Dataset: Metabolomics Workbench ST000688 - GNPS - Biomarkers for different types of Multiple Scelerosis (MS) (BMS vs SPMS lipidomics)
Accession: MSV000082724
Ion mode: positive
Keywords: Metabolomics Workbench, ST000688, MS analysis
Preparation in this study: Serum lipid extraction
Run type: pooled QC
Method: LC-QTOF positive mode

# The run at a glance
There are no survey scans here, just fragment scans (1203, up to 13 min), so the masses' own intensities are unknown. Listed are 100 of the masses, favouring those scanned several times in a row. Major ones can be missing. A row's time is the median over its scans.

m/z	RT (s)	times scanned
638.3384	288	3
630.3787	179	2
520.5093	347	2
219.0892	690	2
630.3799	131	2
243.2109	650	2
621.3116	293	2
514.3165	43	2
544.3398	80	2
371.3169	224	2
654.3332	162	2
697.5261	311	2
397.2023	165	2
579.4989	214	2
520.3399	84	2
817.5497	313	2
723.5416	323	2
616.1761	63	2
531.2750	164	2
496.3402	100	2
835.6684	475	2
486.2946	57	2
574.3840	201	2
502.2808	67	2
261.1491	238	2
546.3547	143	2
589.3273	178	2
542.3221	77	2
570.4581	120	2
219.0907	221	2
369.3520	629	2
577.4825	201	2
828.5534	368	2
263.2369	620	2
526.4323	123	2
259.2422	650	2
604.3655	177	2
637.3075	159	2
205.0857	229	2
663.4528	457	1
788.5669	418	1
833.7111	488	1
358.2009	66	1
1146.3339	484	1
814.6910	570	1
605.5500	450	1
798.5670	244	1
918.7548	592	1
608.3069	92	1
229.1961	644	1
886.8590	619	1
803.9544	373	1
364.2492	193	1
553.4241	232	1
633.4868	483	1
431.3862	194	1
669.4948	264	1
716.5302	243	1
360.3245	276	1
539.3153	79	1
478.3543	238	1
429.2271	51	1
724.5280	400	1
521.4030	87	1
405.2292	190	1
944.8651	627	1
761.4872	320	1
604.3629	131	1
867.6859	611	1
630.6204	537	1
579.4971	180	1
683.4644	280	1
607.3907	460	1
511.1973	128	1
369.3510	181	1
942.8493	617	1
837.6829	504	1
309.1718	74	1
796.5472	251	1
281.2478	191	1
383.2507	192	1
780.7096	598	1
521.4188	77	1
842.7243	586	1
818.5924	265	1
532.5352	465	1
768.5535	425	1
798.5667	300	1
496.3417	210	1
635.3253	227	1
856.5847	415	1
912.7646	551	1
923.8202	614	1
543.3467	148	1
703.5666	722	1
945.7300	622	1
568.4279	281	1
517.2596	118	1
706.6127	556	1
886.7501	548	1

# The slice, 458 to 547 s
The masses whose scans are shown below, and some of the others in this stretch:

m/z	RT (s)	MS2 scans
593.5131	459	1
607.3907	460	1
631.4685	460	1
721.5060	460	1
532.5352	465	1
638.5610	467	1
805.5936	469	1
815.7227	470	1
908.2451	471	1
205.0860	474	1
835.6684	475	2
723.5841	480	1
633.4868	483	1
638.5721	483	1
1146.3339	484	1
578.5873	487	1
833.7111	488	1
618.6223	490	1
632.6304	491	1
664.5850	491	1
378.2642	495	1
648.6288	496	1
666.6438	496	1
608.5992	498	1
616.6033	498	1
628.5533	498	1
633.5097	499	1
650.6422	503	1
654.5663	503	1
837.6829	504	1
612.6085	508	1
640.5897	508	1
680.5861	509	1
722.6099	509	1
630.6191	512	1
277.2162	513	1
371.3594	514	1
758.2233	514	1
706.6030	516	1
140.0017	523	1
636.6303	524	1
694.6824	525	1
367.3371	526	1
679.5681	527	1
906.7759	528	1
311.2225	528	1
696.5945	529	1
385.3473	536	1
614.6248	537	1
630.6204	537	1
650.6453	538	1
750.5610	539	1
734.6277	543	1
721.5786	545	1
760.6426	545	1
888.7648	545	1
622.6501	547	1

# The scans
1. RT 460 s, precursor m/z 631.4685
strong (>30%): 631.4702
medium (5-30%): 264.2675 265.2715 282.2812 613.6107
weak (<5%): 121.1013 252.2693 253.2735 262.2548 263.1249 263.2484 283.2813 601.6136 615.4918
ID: Ion formula probably C37H68KO5+. This ion alone may not settle the call.

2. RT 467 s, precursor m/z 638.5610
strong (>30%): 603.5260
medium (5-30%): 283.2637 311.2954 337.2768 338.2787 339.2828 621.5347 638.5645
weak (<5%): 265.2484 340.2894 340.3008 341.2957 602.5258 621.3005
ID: Neutral losses: NH3 to 621.5347, H2O + NH3 to 603.5260. No formula scored well. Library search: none.

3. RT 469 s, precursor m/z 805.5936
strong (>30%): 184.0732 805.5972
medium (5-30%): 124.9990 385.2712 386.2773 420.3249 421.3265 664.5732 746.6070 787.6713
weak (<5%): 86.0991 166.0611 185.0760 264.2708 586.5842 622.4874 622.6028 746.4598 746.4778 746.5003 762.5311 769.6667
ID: Ion formula probably C47H83NO7P+. What was isolated is the M+1 isotope of that ion.

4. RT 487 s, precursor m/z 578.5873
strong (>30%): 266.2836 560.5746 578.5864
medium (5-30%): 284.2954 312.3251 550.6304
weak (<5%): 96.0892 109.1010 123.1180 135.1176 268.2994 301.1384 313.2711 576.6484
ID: Ion C38H76NO2+, likely [M+H-H2O]+ of C38H77NO3; structure open.
Peak formulas, by exact mass:
  109.1010 C8H13+
  123.1180 C9H15+
  135.1176 C10H15+
  266.2836 C18H36N+
  268.2994 C18H38N+
  284.2954 C18H38NO+
  312.3251 C20H42NO+
  560.5746 C38H74NO+ loss of H2O
  578.5864 C38H76NO2+ (precursor)
Candidates for C38H75NO2 [M+H]+, with the chance of each:
  6% N-[(E,2S,3R)-3-hydroxyoctadec-4-en-2-yl]icosanamide, CCCCCCCCCCCCCC=CC(O)C(C)NC(=O)CCCCCCCCCCCCCCCCCCC
  94% other

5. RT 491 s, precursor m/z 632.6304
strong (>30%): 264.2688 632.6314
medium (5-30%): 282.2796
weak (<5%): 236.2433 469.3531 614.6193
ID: Ion C42H82NO2+, likely [M+H-H2O]+ of C42H83NO3; structure open. Class: Sphingolipids.
Peak formulas, by exact mass:
  264.2688 C18H34N+
  282.2796 C18H36NO+
  614.6193 C42H80NO+ loss of H2O
  632.6314 C42H82NO2+ (precursor)

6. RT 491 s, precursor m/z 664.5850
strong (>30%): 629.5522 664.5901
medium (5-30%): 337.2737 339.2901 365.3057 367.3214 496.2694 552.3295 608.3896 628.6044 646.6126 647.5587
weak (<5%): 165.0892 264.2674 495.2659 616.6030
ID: Ion C41H78NO5+, likely [M+NH4]+ of C41H74O5; structure open. Class: Glycerolipids.
Peak formulas, by exact mass:
  337.2737 C21H37O3+
  339.2901 C21H39O3+
  365.3057 C23H41O3+
  367.3214 C23H43O3+
  629.5522 C41H73O4+ loss of H2O + NH3
  647.5587 C41H75O5+ loss of NH3
  664.5901 C41H78NO5+ (precursor)

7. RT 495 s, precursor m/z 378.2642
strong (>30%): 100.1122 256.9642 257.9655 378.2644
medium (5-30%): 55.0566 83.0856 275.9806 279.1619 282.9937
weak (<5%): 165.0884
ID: Ion C22H36NO4+, likely [M+H]+ of C22H35NO4; structure open.

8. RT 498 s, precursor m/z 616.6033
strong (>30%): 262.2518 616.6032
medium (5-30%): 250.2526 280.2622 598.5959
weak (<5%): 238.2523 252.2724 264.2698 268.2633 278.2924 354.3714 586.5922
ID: Ion formula C41H78NO2+; adduct and structure open. Class: Fatty Acyls.
Peak formulas, by exact mass:
  250.2526 C17H32N+
  262.2518 C18H32N+
  264.2698 C18H34N+
  268.2633 C17H34NO+
  280.2622 C18H34NO+
  586.5922 C40H76NO+ loss of CH2O
  598.5959 C41H76NO+ loss of H2O
  616.6032 C41H78NO2+ (precursor)

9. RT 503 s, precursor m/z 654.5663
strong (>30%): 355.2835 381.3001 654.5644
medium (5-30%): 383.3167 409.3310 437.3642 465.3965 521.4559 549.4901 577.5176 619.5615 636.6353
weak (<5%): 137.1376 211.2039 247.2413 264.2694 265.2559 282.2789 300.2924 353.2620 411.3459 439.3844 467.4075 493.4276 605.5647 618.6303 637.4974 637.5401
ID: Ion formula C39H76NO6+; adduct and structure open. Class: Glycerolipids.
Peak formulas, by exact mass:
  282.2789 C18H36NO+
  355.2835 C21H39O4+
  381.3001 C23H41O4+
  383.3167 C23H43O4+
  409.3310 C25H45O4+
  411.3459 C25H47O4+
  437.3642 C27H49O4+
  465.3965 C29H53O4+
  467.4075 C29H55O4+
  493.4276 C31H57O4+
  521.4559 C33H61O4+
  577.5176 C37H69O4+ loss of C2H7NO2
  637.5401 C39H73O6+ loss of NH3
  654.5644 C39H76NO6+ (precursor)

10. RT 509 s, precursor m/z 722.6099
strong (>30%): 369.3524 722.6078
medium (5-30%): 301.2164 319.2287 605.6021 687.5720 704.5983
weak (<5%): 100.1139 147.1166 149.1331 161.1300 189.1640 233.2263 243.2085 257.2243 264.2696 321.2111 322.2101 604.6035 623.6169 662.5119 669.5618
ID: Probably CE 20:4;O2, C47H76O4, as [M+NH4]+.
Peak formulas, by exact mass:
  301.2164 C20H29O2+
  369.3524 C27H45+
  605.6021 C44H77+
  687.5720 C47H75O3+ loss of H2O + NH3
  704.5983 C47H78NO3+ loss of H2O
  722.6078 C47H80NO4+ (precursor)

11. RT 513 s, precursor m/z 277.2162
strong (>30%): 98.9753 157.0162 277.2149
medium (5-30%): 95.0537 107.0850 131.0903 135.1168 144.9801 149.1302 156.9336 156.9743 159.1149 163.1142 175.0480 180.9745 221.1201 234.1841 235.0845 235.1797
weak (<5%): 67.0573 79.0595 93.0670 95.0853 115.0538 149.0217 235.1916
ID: Fragments with one fitting formula: 135.1168 C10H15+, 95.0853 C7H11+. No formula scored well. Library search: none.

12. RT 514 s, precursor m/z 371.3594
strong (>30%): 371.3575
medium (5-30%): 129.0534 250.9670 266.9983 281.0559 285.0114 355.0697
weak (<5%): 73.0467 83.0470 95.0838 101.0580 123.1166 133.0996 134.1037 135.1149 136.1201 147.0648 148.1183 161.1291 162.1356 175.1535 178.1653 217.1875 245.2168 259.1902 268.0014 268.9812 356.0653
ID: Likely siloxane background ion.

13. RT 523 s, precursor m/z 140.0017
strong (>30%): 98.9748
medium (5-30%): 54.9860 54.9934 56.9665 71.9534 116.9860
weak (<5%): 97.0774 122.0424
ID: Likely inorganic or metal-containing ion.

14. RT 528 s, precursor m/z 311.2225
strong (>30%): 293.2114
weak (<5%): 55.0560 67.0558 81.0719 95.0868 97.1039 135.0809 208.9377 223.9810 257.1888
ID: Ion C18H31O4+, likely [M+H]+ of C18H30O4; structure open.
Peak formulas, by exact mass:
  293.2114 C18H29O3+ loss of H2O

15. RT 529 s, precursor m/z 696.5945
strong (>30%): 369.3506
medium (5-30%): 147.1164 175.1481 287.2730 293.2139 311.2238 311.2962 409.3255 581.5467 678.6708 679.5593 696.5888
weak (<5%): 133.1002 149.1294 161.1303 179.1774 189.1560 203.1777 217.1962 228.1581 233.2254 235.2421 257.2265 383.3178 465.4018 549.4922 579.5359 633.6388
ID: Ion C45H78NO4+, likely [M+NH4]+ of C45H74O4; structure open. Class: Steroids and steroid derivatives.
Peak formulas, by exact mass:
  147.1164 C11H15+
  175.1481 C13H19+
  217.1962 C16H25+
  287.2730 C21H35+
  293.2139 C21H27N+•
  311.2962 C20H39O2+
  369.3506 C27H45+
  579.5359 C37H71O4+
  581.5467 C37H73O4+
  696.5888 C45H78NO4+ (precursor)

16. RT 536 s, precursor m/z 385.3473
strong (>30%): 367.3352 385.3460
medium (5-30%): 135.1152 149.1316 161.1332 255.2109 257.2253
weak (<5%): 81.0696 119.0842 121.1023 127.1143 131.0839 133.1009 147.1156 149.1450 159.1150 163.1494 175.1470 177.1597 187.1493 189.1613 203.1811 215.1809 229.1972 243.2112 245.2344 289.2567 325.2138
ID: Ion formula C27H45O+; adduct and structure open. Class: Steroids and steroid derivatives.
Peak formulas, by exact mass:
  81.0696 C6H9+
  119.0842 C9H11+
  121.1023 C9H13+
  133.1009 C10H13+
  147.1156 C11H15+
  149.1316 C11H17+
  161.1332 C12H17+
  163.1494 C12H19+
  175.1470 C13H19+
  187.1493 C14H19+
  215.1809 C16H23+
  243.2112 C18H27+
  255.2109 C19H27+
  257.2253 C19H29+
  367.3352 C27H43+ loss of H2O
  385.3460 C27H45O+ (precursor)

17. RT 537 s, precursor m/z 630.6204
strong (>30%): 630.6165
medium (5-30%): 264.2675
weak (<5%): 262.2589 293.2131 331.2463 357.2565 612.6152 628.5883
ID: Ion C40H81NNaO2+, likely [M+Na]+ of C40H81NO2; structure open. Class: Fatty Acyls. This ion alone may not settle the call.

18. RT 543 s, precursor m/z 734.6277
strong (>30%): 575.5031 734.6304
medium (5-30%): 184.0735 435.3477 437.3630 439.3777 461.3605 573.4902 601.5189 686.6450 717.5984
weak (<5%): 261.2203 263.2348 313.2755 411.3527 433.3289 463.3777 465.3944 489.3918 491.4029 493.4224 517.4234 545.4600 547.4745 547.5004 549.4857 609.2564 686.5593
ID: Ion formula C45H84NO6+; adduct and structure open. Class: Glycerolipids.
Peak formulas, by exact mass:
  261.2203 C18H29O+
  263.2348 C18H31O+
  313.2755 C19H37O3+
  433.3289 C27H45O4+
  435.3477 C27H47O4+
  437.3630 C27H49O4+
  439.3777 C27H51O4+
  461.3605 C29H49O4+
  463.3777 C29H51O4+
  465.3944 C29H53O4+
  489.3918 C31H53O4+
  493.4224 C31H57O4+
  517.4234 C33H57O4+
  545.4600 C35H61O4+
  547.4745 C35H63O4+
  549.4857 C35H65O4+
  573.4902 C37H65O4+
  575.5031 C37H67O4+
  601.5189 C39H69O4+
  717.5984 C45H81O6+ loss of NH3
  734.6304 C45H84NO6+ (precursor)

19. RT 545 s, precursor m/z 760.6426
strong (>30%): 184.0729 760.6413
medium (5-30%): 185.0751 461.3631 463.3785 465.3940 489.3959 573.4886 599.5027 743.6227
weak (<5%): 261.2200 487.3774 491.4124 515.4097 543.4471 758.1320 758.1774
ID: [M+NH4]+ of TG 44:4, C47H82O6 (rule-based lipid annotation).
Peak formulas, by exact mass:
  461.3631 C29H49O4+
  463.3785 C29H51O4+
  465.3940 C29H53O4+
  489.3959 C31H53O4+
  573.4886 C37H65O4+
  599.5027 C39H67O4+
  743.6227 C47H83O6+ loss of NH3
  760.6413 C47H86NO6+ (precursor)

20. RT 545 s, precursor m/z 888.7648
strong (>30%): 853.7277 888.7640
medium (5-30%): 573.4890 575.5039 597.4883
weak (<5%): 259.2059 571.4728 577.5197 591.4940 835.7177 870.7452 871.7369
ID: Ion C55H102NO7+, likely [M+NH4]+ of C55H98O7; structure open. Class: Glycerolipids.
Peak formulas, by exact mass:
  573.4890 C37H65O4+
  575.5039 C37H67O4+
  577.5197 C37H69O4+
  853.7277 C55H97O6+ loss of H2O + NH3
  888.7640 C55H102NO7+ (precursor)

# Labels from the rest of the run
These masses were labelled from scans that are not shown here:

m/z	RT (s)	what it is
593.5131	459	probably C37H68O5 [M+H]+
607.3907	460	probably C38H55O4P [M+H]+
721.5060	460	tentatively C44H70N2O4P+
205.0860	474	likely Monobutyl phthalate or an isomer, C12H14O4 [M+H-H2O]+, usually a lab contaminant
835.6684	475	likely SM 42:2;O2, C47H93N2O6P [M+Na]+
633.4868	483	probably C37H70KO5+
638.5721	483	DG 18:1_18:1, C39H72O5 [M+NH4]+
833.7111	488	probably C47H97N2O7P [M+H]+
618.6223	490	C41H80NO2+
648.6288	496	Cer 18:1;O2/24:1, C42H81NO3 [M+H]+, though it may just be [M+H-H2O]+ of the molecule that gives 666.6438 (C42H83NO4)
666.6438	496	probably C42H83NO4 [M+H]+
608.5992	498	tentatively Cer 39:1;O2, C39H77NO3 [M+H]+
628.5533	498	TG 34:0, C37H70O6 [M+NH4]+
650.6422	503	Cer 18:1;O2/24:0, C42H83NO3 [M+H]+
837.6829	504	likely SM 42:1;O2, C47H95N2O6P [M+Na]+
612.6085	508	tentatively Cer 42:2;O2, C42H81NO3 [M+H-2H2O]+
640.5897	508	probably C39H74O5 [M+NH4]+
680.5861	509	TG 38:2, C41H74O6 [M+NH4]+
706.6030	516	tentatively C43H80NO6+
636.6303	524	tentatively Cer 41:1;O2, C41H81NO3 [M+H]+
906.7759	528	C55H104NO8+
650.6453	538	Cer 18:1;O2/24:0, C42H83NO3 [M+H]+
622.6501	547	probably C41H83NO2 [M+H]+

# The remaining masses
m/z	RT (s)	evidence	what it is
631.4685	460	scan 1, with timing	probably [M+K]+ of the molecule that gives 593.5131 (C37H68O5)
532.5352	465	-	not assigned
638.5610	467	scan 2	not assigned
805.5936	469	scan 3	perhaps an isotope peak of C47H83NO7P+
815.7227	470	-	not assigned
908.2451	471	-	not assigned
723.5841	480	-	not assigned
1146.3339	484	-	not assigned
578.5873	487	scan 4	probably C38H77NO3 [M+H-H2O]+
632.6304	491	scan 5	probably C42H83NO3 [M+H-H2O]+
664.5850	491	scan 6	probably C41H74O5 [M+NH4]+
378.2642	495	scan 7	probably C22H35NO4 [M+H]+
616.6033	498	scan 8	C41H78NO2+
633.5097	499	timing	probably [M+Na]+ of the molecule that gives 628.5533 (TG 34:0)
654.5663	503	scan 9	C39H76NO6+
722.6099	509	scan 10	likely CE 20:4;O2, C47H76O4 [M+NH4]+
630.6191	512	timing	probably [M+H-H2O]+ of the molecule that gives 612.6085 (tentatively Cer 42:2;O2)
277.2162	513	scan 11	not assigned
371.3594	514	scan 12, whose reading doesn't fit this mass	not assigned
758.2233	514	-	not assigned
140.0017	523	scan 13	probably an inorganic or metal-containing ion
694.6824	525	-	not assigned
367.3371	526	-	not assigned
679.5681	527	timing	probably [M+H]+ of the molecule that gives 696.5945 (C45H74O4)
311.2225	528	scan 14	probably C18H30O4 [M+H]+
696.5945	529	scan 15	probably C45H74O4 [M+NH4]+
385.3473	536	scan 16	C27H45O+
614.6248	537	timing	probably [M+H-2H2O]+ of the molecule that gives 650.6453 (Cer 18:1;O2/24:0)
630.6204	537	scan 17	probably C40H81NO2 [M+Na]+
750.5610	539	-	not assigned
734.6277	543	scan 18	C45H84NO6+
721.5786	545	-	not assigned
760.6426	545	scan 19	TG 44:4, C47H82O6 [M+NH4]+
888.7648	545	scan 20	probably C55H98O7 [M+NH4]+

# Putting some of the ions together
- At 459 s, 2 masses probably come from one molecule, C37H68O5: 593.5131 [M+H]+ and 631.4685 [M+K]+.
- At 498 s, 2 masses probably come from one molecule, TG 34:0 (C37H70O6): 628.5533 [M+NH4]+ and 633.5097 [M+Na]+.
- At 508 s, 2 masses probably come from one molecule, tentatively Cer 42:2;O2 (C42H81NO3): 612.6085 [M+H-2H2O]+ and 630.6191 [M+H-H2O]+.
- At 529 s, 2 masses probably come from one molecule, C45H74O4: 696.5945 [M+NH4]+ and 679.5681 [M+H]+.
- At 538 s, 2 masses probably come from one molecule, Cer 18:1;O2/24:0 (C42H83NO3): 650.6453 [M+H]+ and 614.6248 [M+H-2H2O]+.